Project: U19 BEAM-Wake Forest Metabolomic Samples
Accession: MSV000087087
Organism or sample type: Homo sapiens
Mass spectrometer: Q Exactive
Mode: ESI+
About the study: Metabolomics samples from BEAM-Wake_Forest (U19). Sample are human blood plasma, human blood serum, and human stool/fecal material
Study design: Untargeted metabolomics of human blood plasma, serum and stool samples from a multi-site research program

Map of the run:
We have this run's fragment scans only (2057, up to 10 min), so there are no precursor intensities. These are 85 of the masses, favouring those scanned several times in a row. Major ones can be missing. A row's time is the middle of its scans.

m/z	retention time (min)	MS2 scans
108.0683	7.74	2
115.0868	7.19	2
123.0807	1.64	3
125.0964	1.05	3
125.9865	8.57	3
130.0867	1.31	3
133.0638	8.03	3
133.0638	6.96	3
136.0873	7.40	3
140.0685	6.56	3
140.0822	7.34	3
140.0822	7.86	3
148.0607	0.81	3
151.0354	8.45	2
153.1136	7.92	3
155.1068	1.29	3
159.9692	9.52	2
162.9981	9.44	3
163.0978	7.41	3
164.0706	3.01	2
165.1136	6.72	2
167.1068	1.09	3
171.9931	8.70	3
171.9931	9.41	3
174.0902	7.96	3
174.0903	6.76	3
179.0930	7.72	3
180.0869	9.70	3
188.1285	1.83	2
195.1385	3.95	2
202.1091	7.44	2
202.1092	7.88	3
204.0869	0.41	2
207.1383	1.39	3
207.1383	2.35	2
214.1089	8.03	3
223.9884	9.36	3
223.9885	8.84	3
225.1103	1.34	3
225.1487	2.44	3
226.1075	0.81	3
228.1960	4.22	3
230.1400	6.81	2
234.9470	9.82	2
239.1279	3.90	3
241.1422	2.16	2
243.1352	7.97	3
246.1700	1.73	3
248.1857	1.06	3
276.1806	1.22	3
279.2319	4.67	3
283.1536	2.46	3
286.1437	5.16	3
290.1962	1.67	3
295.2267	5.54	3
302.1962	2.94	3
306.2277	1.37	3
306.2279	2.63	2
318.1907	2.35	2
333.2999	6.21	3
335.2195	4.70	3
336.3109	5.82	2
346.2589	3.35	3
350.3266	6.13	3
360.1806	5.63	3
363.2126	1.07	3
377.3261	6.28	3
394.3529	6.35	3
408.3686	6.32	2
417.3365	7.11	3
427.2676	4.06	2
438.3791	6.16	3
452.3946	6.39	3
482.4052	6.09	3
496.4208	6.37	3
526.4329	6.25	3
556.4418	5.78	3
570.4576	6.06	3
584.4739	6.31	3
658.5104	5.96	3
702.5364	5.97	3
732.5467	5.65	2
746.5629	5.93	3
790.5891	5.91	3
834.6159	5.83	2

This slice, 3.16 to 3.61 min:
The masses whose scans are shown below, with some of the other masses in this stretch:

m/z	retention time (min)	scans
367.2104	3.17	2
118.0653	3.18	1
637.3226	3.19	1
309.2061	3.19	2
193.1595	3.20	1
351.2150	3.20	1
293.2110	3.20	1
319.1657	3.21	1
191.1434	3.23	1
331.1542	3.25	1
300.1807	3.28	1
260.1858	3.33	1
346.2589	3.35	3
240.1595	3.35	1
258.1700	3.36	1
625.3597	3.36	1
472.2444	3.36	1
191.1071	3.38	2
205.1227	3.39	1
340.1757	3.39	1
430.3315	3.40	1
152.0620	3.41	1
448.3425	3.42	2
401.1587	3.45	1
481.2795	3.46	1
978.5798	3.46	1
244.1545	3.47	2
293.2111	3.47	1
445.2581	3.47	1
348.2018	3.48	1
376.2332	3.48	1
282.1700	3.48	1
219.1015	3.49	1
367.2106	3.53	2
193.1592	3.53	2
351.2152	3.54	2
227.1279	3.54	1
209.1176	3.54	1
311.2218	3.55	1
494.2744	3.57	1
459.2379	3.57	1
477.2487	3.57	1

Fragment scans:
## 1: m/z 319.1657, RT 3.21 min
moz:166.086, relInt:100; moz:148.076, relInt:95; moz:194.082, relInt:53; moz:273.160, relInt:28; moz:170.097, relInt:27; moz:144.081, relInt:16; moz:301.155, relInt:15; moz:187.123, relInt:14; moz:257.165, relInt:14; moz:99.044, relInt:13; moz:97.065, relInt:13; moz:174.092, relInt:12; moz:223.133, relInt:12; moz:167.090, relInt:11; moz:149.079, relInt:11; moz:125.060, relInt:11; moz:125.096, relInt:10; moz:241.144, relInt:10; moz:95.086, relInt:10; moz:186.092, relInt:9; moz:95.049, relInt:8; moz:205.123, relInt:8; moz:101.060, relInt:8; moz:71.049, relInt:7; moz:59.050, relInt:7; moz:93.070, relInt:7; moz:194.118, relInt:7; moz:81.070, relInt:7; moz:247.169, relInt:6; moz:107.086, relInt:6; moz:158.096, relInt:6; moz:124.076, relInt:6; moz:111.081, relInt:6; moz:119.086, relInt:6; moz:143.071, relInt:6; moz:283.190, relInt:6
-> Ion C17H23N2O4+, likely [M+H]+ of C17H22N2O4; structure open. This scan alone may not settle the call. Confidence 0.77.
Peak formulas, by exact mass: 59.050 = C3H7O+ | 71.049 = C4H7O+ | 81.070 = C6H9+ | 93.070 = C7H9+ | 95.049 = C6H7O+ | 95.086 = C7H11+ | 97.065 = C6H9O+ | 99.044 = C5H7O2+ | 101.060 = C5H9O2+ | 107.086 = C8H11+ | 111.081 = C7H11O+ | 119.086 = C9H11+ | 124.076 = C7H10NO+ | 125.060 = C7H9O2+ | 125.096 = C8H13O+ | 143.071 = C7H11O3+ | 144.081 = C10H10N+ | 148.076 = C9H10NO+ | 158.096 = C11H12N+ | 166.086 = C9H12NO2+ | 170.097 = C12H12N+ | 174.092 = C11H12NO+ | 186.092 = C12H12NO+ | 187.123 = C12H15N2+ | 194.082 = C10H12NO3+ | 194.118 = C11H16NO2+ | 205.123 = C13H17O2+ | 223.133 = C13H19O3+ (loss of C4H4N2O) | 241.144 = C13H21O4+ (loss of C4H2N2) | 247.169 = C16H23O2+ (loss of CN2O2) | 257.165 = C16H21N2O+ (loss of CH2O3) | 273.160 = C16H21N2O2+ (loss of CH2O2) | 301.155 = C17H21N2O3+ (loss of H2O)

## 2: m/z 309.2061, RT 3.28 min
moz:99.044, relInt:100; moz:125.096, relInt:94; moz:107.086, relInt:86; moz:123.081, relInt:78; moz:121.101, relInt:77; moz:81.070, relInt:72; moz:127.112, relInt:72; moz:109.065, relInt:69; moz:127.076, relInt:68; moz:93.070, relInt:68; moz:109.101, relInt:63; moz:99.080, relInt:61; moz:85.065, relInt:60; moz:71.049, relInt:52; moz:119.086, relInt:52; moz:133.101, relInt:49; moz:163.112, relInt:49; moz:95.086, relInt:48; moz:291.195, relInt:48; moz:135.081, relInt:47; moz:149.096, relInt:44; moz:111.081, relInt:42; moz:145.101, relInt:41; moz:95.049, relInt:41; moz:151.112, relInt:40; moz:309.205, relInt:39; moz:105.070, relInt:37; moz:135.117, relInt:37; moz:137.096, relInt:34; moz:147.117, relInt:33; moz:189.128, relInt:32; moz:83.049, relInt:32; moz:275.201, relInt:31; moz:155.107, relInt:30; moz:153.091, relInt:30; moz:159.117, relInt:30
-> Precursor loses H2O to 291.195. Small ions: 163.112 C11H15O+, 159.117 C12H15+, 155.107 C9H15O2+, 151.112 C10H15O+, 149.096 C10H13O+, 147.117 C11H15+, 145.101 C11H13+, 137.096 C9H13O+, 135.117 C10H15+, 135.081 C9H11O+, 133.101 C10H13+, 127.112 C8H15O+, 127.076 C7H11O2+, 125.096 C8H13O+, 123.081 C8H11O+, 121.101 C9H13+, 119.086 C9H11+, 111.081 C7H11O+, 109.101 C8H13+, 109.065 C7H9O+, 107.086 C8H11+, 105.070 C8H9+, 99.080 C6H11O+, 99.044 C5H7O2+, 95.086 C7H11+, 95.049 C6H7O+, 93.070 C7H9+, 85.065 C5H9O+, 83.049 C5H7O+, 81.070 C6H9+, 71.049 C4H7O+. No formula scored well. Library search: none.

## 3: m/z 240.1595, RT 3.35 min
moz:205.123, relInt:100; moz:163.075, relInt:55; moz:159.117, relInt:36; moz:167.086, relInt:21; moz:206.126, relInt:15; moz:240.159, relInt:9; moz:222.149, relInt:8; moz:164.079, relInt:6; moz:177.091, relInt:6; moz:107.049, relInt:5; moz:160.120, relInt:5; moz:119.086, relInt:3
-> Composition C13H22NO3+; not identified further. Confidence 1.00. Class: Phenylpropanoic acids.
Peak formulas, by exact mass: 107.049 = C7H7O+ | 159.117 = C12H15+ | 163.075 = C10H11O2+ | 177.091 = C11H13O2+ | 205.123 = C13H17O2+ (loss of H2O + NH3) | 222.149 = C13H20NO2+ (loss of H2O) | 240.159 = precursor

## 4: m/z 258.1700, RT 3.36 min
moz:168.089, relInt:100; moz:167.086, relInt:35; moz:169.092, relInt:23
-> Composition C13H24NO4+; not identified further. This scan alone may not settle the call. Some main peaks are unassigned, so the spectrum may be mixed.

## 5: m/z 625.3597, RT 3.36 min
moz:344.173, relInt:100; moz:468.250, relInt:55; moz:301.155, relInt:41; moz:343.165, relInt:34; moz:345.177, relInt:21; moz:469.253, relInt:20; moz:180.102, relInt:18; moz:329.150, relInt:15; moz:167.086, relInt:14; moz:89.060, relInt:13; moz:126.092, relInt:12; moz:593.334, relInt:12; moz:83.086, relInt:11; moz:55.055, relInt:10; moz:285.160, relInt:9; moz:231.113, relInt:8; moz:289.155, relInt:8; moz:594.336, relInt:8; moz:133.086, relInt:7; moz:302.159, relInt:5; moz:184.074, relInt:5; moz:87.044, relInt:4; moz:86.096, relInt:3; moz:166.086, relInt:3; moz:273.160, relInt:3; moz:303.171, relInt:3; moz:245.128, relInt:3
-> Ion C34H49N4O7+, likely [M+H]+ of C34H48N4O7; structure open. Confidence 0.95. Class: Tetrapyrroles and derivatives.
Peak formulas, by exact mass: 55.055 = C4H7+ | 83.086 = C6H11+ | 87.044 = C4H7O2+ | 126.092 = C7H12NO+ | 167.086 = C13H11+ | 180.102 = C10H14NO2+ | 231.113 = C13H15N2O2+ | 285.160 = C17H21N2O2+ | 289.155 = C16H21N2O3+ | 301.155 = C17H21N2O3+ | 329.150 = C18H21N2O4+ | 343.165 = C19H23N2O4+ | 344.173 = C19H24N2O4+• | 468.250 = C26H34N3O5+ | 593.334 = C33H45N4O6+ (loss of CH4O)

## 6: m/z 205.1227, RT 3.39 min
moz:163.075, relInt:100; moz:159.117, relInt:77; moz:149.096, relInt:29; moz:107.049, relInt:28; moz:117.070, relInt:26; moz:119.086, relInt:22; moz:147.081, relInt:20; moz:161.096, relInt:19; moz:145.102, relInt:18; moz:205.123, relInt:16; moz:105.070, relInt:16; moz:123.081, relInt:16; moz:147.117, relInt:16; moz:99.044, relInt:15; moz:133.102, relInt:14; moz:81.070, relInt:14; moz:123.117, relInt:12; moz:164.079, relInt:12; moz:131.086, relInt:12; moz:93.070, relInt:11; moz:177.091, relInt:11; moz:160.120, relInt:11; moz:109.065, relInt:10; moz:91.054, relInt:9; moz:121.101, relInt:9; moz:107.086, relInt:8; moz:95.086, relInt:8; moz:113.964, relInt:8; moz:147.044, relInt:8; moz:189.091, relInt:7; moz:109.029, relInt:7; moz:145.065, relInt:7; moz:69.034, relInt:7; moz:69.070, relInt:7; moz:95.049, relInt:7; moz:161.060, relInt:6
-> Composition C13H17O2+; not identified further. Confidence 1.00.
Peak formulas, by exact mass: 69.034 = C4H5O+ | 69.070 = C5H9+ | 81.070 = C6H9+ | 91.054 = C7H7+ | 93.070 = C7H9+ | 95.049 = C6H7O+ | 95.086 = C7H11+ | 99.044 = C5H7O2+ | 105.070 = C8H9+ | 107.049 = C7H7O+ (loss of C6H10O) | 107.086 = C8H11+ (loss of C5H6O2) | 109.029 = C6H5O2+ (loss of C7H12) | 109.065 = C7H9O+ (loss of C6H8O) | 117.070 = C9H9+ (loss of C4H8O2) | 119.086 = C9H11+ (loss of C4H6O2) | 121.101 = C9H13+ (loss of C4H4O2) | 123.081 = C8H11O+ (loss of C5H6O) | 123.117 = C9H15+ (loss of C4H2O2) | 131.086 = C10H11+ (loss of C3H6O2) | 133.102 = C10H13+ (loss of C3H4O2) | 145.065 = C10H9O+ (loss of C3H8O) | 145.102 = C11H13+ (loss of C2H4O2) | 147.044 = C9H7O2+ (loss of C4H10) | 147.081 = C10H11O+ (loss of C3H6O) | 147.117 = C11H15+ (loss of C2H2O2) | 149.096 = C10H13O+ (loss of C3H4O) | 159.117 = C12H15+ (loss of CH2O2) | 161.060 = C10H9O2+ (loss of C3H8) | 161.096 = C11H13O+ (loss of C2H4O) | 163.075 = C10H11O2+ (loss of C3H6) | 177.091 = C11H13O2+ (loss of C2H4) | 189.091 = C12H13O2+ (loss of CH4) | 205.123 = precursor

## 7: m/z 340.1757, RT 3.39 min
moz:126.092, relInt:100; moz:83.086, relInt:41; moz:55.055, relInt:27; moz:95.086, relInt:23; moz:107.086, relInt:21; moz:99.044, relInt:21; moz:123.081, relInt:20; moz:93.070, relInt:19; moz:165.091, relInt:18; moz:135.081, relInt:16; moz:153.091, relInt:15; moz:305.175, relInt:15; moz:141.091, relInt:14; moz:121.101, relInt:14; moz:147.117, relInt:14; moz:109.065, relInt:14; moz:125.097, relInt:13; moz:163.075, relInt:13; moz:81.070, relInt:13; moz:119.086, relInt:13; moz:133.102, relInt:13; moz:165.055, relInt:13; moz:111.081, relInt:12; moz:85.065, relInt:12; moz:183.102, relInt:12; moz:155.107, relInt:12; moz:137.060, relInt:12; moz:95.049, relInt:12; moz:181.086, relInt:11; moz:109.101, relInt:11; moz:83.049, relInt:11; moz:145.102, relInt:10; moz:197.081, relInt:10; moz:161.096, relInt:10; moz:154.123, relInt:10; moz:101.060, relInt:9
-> Ion formula probably C17H26NO6+. This scan alone may not settle the call. Confidence 0.81.
Peak formulas, by exact mass: 55.055 = C4H7+ | 81.070 = C6H9+ | 83.049 = C5H7O+ | 83.086 = C6H11+ | 85.065 = C5H9O+ | 93.070 = C7H9+ | 95.049 = C6H7O+ | 95.086 = C7H11+ | 99.044 = C5H7O2+ | 101.060 = C5H9O2+ | 107.086 = C8H11+ | 109.065 = C7H9O+ | 109.101 = C8H13+ | 111.081 = C7H11O+ | 119.086 = C9H11+ | 121.101 = C9H13+ | 123.081 = C8H11O+ | 125.097 = C8H13O+ | 126.092 = C7H12NO+ | 133.102 = C10H13+ | 135.081 = C9H11O+ | 137.060 = C8H9O2+ | 141.091 = C8H13O2+ | 145.102 = C11H13+ | 147.117 = C11H15+ | 153.091 = C9H13O2+ | 154.123 = C9H16NO+ | 155.107 = C9H15O2+ | 161.096 = C11H13O+ | 163.075 = C10H11O2+ | 165.055 = C9H9O3+ | 165.091 = C10H13O2+ | 181.086 = C10H13O3+ | 183.102 = C10H15O3+ | 197.081 = C10H13O4+

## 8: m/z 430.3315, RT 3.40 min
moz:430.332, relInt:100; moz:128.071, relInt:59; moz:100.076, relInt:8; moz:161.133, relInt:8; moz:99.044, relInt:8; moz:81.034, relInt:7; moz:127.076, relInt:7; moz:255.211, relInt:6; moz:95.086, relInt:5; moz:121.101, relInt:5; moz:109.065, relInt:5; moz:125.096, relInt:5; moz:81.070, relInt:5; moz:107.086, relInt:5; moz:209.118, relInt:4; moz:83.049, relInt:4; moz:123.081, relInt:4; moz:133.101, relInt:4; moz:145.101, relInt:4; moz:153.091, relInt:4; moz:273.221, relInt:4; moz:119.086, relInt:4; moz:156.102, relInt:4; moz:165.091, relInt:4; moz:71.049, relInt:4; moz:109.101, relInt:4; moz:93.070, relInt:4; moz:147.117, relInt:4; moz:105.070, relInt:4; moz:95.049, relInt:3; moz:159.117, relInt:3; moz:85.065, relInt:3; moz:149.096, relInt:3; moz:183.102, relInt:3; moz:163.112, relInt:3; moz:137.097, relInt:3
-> Composition C27H44NO3+; not identified further. Confidence 1.00.
Peak formulas, by exact mass: 71.049 = C4H7O+ | 81.034 = C5H5O+ | 81.070 = C6H9+ | 83.049 = C5H7O+ | 85.065 = C5H9O+ | 93.070 = C7H9+ | 95.049 = C6H7O+ | 95.086 = C7H11+ | 99.044 = C5H7O2+ | 100.076 = C5H10NO+ | 105.070 = C8H9+ | 107.086 = C8H11+ | 109.065 = C7H9O+ | 109.101 = C8H13+ | 119.086 = C9H11+ | 121.101 = C9H13+ | 123.081 = C8H11O+ | 125.096 = C8H13O+ | 127.076 = C7H11O2+ | 128.071 = C6H10NO2+ | 133.101 = C10H13+ | 137.097 = C9H13O+ | 145.101 = C11H13+ | 147.117 = C11H15+ | 149.096 = C10H13O+ | 153.091 = C9H13O2+ | 156.102 = C8H14NO2+ | 159.117 = C12H15+ | 161.133 = C12H17+ | 163.112 = C11H15O+ | 165.091 = C10H13O2+ | 183.102 = C10H15O3+ | 209.118 = C12H17O3+ | 255.211 = C19H27+ | 273.221 = C19H29O+ | 430.332 = precursor

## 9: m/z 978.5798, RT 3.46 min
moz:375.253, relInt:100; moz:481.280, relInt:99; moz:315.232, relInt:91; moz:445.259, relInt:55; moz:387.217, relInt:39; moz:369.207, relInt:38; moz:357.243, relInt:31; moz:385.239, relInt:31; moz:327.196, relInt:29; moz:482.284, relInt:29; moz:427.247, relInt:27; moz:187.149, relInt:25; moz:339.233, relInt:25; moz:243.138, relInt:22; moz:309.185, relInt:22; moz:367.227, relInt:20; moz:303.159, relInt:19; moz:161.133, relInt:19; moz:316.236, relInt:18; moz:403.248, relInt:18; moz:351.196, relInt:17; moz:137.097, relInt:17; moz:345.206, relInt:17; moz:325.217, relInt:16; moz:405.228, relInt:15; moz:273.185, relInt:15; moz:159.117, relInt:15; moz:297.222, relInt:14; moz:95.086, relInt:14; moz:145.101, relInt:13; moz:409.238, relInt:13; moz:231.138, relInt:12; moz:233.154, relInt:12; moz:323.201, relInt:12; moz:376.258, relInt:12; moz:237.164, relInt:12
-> Small ions: 161.133 C12H17+, 159.117 C12H15+, 145.101 C11H13+, 137.097 C9H13O+, 95.086 C7H11+. No formula scored well. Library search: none.

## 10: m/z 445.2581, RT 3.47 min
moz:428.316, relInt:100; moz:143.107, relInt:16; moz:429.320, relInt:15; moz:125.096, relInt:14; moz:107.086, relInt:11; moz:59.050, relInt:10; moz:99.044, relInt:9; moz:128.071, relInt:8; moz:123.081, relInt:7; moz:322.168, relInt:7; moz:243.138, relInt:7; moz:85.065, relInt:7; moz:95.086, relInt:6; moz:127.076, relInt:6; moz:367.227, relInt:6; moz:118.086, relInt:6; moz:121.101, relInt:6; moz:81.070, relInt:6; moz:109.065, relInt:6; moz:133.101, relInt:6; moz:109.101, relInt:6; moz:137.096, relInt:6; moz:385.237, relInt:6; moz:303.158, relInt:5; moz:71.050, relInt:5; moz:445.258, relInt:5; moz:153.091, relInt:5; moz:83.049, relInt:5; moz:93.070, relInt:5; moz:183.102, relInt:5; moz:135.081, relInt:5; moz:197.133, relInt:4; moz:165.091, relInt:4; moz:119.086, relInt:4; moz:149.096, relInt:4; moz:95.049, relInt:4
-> Ion formula probably C26H37O6+. Some main peaks are unassigned, so the spectrum may be mixed.

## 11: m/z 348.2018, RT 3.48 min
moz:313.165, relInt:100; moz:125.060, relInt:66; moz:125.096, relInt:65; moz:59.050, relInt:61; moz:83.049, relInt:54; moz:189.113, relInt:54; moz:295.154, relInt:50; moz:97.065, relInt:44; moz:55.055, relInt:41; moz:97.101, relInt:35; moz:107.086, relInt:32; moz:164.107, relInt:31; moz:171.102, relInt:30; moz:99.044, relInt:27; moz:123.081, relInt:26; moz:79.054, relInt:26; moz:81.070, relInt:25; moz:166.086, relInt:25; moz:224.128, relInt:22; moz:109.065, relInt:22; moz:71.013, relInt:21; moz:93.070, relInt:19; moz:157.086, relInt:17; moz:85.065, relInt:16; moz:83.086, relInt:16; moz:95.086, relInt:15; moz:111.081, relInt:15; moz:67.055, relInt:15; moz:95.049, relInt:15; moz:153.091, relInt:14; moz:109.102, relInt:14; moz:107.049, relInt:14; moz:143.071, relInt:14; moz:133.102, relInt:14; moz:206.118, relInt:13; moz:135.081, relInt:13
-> Composition C16H30NO7+; not identified further. Confidence 0.93.
Peak formulas, by exact mass: 55.055 = C4H7+ | 59.050 = C3H7O+ | 67.055 = C5H7+ | 71.013 = C3H3O2+ | 79.054 = C6H7+ | 81.070 = C6H9+ | 83.049 = C5H7O+ | 83.086 = C6H11+ | 85.065 = C5H9O+ | 93.070 = C7H9+ | 95.049 = C6H7O+ | 95.086 = C7H11+ | 97.065 = C6H9O+ | 97.101 = C7H13+ | 99.044 = C5H7O2+ | 107.049 = C7H7O+ | 107.086 = C8H11+ | 109.065 = C7H9O+ | 109.102 = C8H13+ | 111.081 = C7H11O+ | 123.081 = C8H11O+ | 125.060 = C7H9O2+ | 125.096 = C8H13O+ | 133.102 = C10H13+ | 135.081 = C9H11O+ | 143.071 = C7H11O3+ | 153.091 = C9H13O2+ | 157.086 = C8H13O3+ | 164.107 = C10H14NO+ | 166.086 = C9H12NO2+ | 171.102 = C9H15O3+ | 189.113 = C9H17O4+ | 295.154 = C16H23O5+ (loss of 2 H2O + NH3) | 313.165 = C16H25O6+ (loss of H2O + NH3)

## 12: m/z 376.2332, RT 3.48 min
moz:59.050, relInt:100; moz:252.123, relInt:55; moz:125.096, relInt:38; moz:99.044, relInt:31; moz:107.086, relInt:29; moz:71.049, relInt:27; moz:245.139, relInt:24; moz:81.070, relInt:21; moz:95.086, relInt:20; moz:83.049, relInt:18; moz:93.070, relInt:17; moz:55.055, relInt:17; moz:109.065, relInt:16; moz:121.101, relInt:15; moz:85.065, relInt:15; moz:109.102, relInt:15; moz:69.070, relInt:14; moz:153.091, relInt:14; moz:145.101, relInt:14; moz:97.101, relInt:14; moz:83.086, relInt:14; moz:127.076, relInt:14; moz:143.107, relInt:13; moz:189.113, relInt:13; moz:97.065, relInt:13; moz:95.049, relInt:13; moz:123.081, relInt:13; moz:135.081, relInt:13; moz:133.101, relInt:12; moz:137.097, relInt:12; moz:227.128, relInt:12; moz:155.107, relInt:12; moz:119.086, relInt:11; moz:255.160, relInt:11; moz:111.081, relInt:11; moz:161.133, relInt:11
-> Ion C18H34NO7+, likely [M+NH4]+ of C18H30O7; structure open. Confidence 0.94.
Peak formulas, by exact mass: 55.055 = C4H7+ | 59.050 = C3H7O+ | 69.070 = C5H9+ | 71.049 = C4H7O+ | 81.070 = C6H9+ | 83.049 = C5H7O+ | 83.086 = C6H11+ | 85.065 = C5H9O+ | 93.070 = C7H9+ | 95.049 = C6H7O+ | 95.086 = C7H11+ | 97.065 = C6H9O+ | 97.101 = C7H13+ | 99.044 = C5H7O2+ | 107.086 = C8H11+ | 109.065 = C7H9O+ | 109.102 = C8H13+ | 111.081 = C7H11O+ | 119.086 = C9H11+ | 121.101 = C9H13+ | 123.081 = C8H11O+ | 125.096 = C8H13O+ | 127.076 = C7H11O2+ | 133.101 = C10H13+ | 135.081 = C9H11O+ | 137.097 = C9H13O+ | 143.107 = C8H15O2+ | 145.101 = C11H13+ | 153.091 = C9H13O2+ | 155.107 = C9H15O2+ | 161.133 = C12H17+ | 189.113 = C9H17O4+ | 227.128 = C12H19O4+ | 245.139 = C12H21O5+ | 255.160 = C14H23O4+

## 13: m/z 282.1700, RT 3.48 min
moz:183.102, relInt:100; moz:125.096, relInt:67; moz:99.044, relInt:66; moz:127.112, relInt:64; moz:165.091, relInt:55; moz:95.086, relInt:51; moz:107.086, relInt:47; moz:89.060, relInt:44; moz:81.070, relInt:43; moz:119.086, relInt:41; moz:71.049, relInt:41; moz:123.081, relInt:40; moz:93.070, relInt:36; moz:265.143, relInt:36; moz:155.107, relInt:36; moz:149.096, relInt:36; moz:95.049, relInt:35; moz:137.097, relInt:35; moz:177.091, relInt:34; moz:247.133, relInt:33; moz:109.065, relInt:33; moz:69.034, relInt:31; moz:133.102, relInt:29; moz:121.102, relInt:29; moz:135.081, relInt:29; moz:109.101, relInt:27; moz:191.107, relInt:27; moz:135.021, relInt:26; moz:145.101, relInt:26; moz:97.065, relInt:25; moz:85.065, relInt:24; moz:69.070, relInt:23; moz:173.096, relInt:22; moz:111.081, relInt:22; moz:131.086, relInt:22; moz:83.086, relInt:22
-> Composition C15H24NO4+; not identified further. Confidence 1.00.
Peak formulas, by exact mass: 69.034 = C4H5O+ | 69.070 = C5H9+ | 71.049 = C4H7O+ | 81.070 = C6H9+ | 83.086 = C6H11+ | 85.065 = C5H9O+ | 93.070 = C7H9+ | 95.049 = C6H7O+ | 95.086 = C7H11+ | 97.065 = C6H9O+ | 99.044 = C5H7O2+ | 107.086 = C8H11+ | 109.065 = C7H9O+ | 109.101 = C8H13+ | 111.081 = C7H11O+ | 119.086 = C9H11+ | 121.102 = C9H13+ | 123.081 = C8H11O+ | 125.096 = C8H13O+ | 127.112 = C8H15O+ | 131.086 = C10H11+ | 133.102 = C10H13+ | 135.081 = C9H11O+ | 137.097 = C9H13O+ | 145.101 = C11H13+ | 149.096 = C10H13O+ | 155.107 = C9H15O2+ | 165.091 = C10H13O2+ | 173.096 = C12H13O+ | 177.091 = C11H13O2+ | 183.102 = C10H15O3+ (loss of C5H9NO) | 191.107 = C12H15O2+ (loss of C3H9NO2) | 247.133 = C15H19O3+ (loss of H2O + NH3) | 265.143 = C15H21O4+ (loss of NH3)

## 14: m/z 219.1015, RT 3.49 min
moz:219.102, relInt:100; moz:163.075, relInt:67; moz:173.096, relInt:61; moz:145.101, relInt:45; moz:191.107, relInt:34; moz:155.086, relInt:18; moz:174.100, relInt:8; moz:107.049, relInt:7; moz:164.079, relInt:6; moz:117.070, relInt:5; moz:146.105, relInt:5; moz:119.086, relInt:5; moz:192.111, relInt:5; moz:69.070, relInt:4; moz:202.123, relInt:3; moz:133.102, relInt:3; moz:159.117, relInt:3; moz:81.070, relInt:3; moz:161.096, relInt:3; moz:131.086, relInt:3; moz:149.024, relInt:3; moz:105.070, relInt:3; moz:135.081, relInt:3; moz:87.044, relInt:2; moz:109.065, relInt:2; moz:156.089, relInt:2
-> Composition C13H15O3+; not identified further. Confidence 1.00. Class: Phenylpropanoic acids.
Peak formulas, by exact mass: 69.070 = C5H9+ | 81.070 = C6H9+ | 107.049 = C7H7O+ | 117.070 = C9H9+ | 119.086 = C9H11+ | 131.086 = C10H11+ (loss of C3H4O3) | 133.102 = C10H13+ (loss of C3H2O3) | 145.101 = C11H13+ (loss of C2H2O3) | 149.024 = C8H5O3+ (loss of C5H10) | 155.086 = C12H11+ (loss of CH2O2 + H2O) | 161.096 = C11H13O+ (loss of C2H2O2) | 163.075 = C10H11O2+ (loss of C3H4O) | 173.096 = C12H13O+ (loss of CH2O2) | 191.107 = C12H15O2+ (loss of CO) | 219.102 = precursor

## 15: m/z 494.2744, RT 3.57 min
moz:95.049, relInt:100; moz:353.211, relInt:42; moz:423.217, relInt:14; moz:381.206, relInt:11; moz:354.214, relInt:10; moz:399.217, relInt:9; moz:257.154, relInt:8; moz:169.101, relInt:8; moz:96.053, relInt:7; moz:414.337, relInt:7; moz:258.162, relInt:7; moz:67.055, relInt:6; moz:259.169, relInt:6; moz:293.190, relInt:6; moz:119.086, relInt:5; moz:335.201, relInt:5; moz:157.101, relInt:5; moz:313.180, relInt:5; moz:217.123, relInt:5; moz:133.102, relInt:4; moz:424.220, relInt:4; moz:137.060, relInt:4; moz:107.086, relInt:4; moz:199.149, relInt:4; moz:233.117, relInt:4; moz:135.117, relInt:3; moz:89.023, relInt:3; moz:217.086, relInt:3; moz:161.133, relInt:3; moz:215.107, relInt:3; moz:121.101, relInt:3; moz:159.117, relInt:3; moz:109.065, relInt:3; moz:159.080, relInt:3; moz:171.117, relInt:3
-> Ion C26H40NO8+, likely [M+NH4]+ of C26H36O8; structure open. This scan alone may not settle the call. Confidence 0.76.
Peak formulas, by exact mass: 67.055 = C5H7+ | 95.049 = C6H7O+ | 119.086 = C9H11+ | 133.102 = C10H13+ | 157.101 = C12H13+ | 169.101 = C13H13+ | 217.123 = C14H17O2+ | 257.154 = C17H21O2+ | 259.169 = C17H23O2+ | 313.180 = C20H25O3+ | 335.201 = C23H27O2+ | 353.211 = C23H29O3+ | 381.206 = C24H29O4+ | 399.217 = C24H31O5+ | 423.217 = C26H31O5+

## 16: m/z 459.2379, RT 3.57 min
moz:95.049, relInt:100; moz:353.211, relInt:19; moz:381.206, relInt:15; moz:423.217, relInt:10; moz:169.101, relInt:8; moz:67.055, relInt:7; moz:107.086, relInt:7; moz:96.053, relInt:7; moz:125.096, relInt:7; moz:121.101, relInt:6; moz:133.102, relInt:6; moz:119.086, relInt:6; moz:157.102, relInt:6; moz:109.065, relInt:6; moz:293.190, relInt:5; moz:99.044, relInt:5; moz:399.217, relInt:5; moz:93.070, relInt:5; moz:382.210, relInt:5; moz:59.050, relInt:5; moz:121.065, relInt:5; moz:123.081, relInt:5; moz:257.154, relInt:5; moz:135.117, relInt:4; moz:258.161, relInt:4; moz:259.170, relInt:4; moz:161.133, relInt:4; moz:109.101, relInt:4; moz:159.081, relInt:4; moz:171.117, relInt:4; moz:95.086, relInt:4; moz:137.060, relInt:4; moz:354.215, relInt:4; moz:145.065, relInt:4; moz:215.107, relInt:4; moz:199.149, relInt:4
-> Ion C26H35O7+, likely [M+H]+ of C26H34O7; structure open. Confidence 0.82.
Peak formulas, by exact mass: 59.050 = C3H7O+ | 67.055 = C5H7+ | 93.070 = C7H9+ | 95.049 = C6H7O+ | 95.086 = C7H11+ | 99.044 = C5H7O2+ | 107.086 = C8H11+ | 109.065 = C7H9O+ | 109.101 = C8H13+ | 119.086 = C9H11+ | 121.065 = C8H9O+ | 121.101 = C9H13+ | 123.081 = C8H11O+ | 125.096 = C8H13O+ | 133.102 = C10H13+ | 135.117 = C10H15+ | 137.060 = C8H9O2+ | 157.102 = C12H13+ | 159.081 = C11H11O+ | 161.133 = C12H17+ | 169.101 = C13H13+ | 171.117 = C13H15+ | 257.154 = C17H21O2+ | 259.170 = C17H23O2+ | 293.190 = C21H25O+ | 353.211 = C23H29O3+ | 381.206 = C24H29O4+ (loss of C2H6O3) | 399.217 = C24H31O5+ (loss of C2H4O2) | 423.217 = C26H31O5+ (loss of 2 H2O)

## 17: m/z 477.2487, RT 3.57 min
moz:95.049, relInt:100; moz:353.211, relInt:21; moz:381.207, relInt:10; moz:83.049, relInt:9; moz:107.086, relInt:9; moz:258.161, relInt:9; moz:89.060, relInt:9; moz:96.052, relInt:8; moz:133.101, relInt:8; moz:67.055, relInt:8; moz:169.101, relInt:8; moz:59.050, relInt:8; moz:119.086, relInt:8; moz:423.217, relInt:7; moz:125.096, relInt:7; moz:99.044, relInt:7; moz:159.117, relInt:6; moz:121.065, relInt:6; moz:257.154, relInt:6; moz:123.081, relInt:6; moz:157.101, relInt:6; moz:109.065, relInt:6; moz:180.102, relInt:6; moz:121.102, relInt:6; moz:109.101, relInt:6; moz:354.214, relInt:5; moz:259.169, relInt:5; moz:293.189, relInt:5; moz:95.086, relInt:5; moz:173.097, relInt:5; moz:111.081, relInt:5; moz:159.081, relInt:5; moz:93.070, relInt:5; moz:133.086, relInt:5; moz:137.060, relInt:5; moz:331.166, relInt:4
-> Comes out with scan 15, and the two masses fit one molecule, C26H36O8, as [M+NH4]+ there and [M+H]+ here. So this ion is probably C26H37O8+.
Peak formulas, by exact mass: 59.050 = C3H7O+ | 67.055 = C5H7+ | 83.049 = C5H7O+ | 89.060 = C4H9O2+ | 93.070 = C7H9+ | 95.049 = C6H7O+ | 95.086 = C7H11+ | 99.044 = C5H7O2+ | 107.086 = C8H11+ | 109.065 = C7H9O+ | 109.101 = C8H13+ | 111.081 = C7H11O+ | 119.086 = C9H11+ | 121.065 = C8H9O+ | 121.102 = C9H13+ | 123.081 = C8H11O+ | 125.096 = C8H13O+ | 133.086 = C6H13O3+ | 133.101 = C10H13+ | 137.060 = C8H9O2+ | 157.101 = C12H13+ | 159.081 = C11H11O+ | 159.117 = C12H15+ | 169.101 = C13H13+ | 173.097 = C12H13O+ | 257.154 = C17H21O2+ | 259.169 = C17H23O2+ | 353.211 = C23H29O3+ | 381.207 = C24H29O4+ | 423.217 = C26H31O5+ (loss of 3 H2O)

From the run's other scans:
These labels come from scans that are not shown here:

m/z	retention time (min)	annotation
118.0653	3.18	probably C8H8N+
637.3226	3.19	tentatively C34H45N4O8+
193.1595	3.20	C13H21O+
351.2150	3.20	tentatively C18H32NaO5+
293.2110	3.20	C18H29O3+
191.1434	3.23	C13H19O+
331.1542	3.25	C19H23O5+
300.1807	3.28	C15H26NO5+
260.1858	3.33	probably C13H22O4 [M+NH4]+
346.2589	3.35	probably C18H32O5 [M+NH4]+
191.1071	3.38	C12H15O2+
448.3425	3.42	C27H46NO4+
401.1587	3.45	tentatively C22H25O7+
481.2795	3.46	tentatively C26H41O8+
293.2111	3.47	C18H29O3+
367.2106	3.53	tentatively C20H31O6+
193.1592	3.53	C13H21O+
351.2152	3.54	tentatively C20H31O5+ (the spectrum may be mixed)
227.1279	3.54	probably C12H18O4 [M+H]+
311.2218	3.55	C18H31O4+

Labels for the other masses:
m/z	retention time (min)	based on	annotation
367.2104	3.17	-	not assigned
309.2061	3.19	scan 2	not assigned
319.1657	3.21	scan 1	probably C17H22N2O4 [M+H]+
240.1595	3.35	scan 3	C13H22NO3+
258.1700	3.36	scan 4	probably C13H24NO4+ (the spectrum may be mixed)
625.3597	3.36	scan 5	probably C34H48N4O7 [M+H]+
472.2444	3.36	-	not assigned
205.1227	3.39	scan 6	C13H17O2+
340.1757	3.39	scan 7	tentatively C17H26NO6+
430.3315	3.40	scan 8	C27H44NO3+
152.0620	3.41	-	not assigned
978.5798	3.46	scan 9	not assigned
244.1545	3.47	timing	probably [M+NH4]+ of the molecule that gives 227.1279 (C12H18O4)
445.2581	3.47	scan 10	tentatively C26H37O6+ (the spectrum may be mixed)
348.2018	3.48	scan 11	C16H30NO7+
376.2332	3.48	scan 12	probably C18H30O7 [M+NH4]+
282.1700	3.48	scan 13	C15H24NO4+
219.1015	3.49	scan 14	C13H15O3+
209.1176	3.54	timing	probably [M+H-H2O]+ of the molecule that gives 227.1279 (C12H18O4)
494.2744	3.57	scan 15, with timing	probably [M+NH4]+ of the molecule that gives 477.2487 (C26H36O8)
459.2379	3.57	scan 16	probably C26H34O7 [M+H]+
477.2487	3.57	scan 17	probably C26H36O8 [M+H]+

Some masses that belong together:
- At 3.54 min, 3 masses probably come from one molecule, C12H18O4: 227.1279 [M+H]+, 244.1545 [M+NH4]+ and 209.1176 [M+H-H2O]+.
- At 3.57 min, 2 masses probably come from one molecule, C26H36O8: 477.2487 [M+H]+ and 494.2744 [M+NH4]+.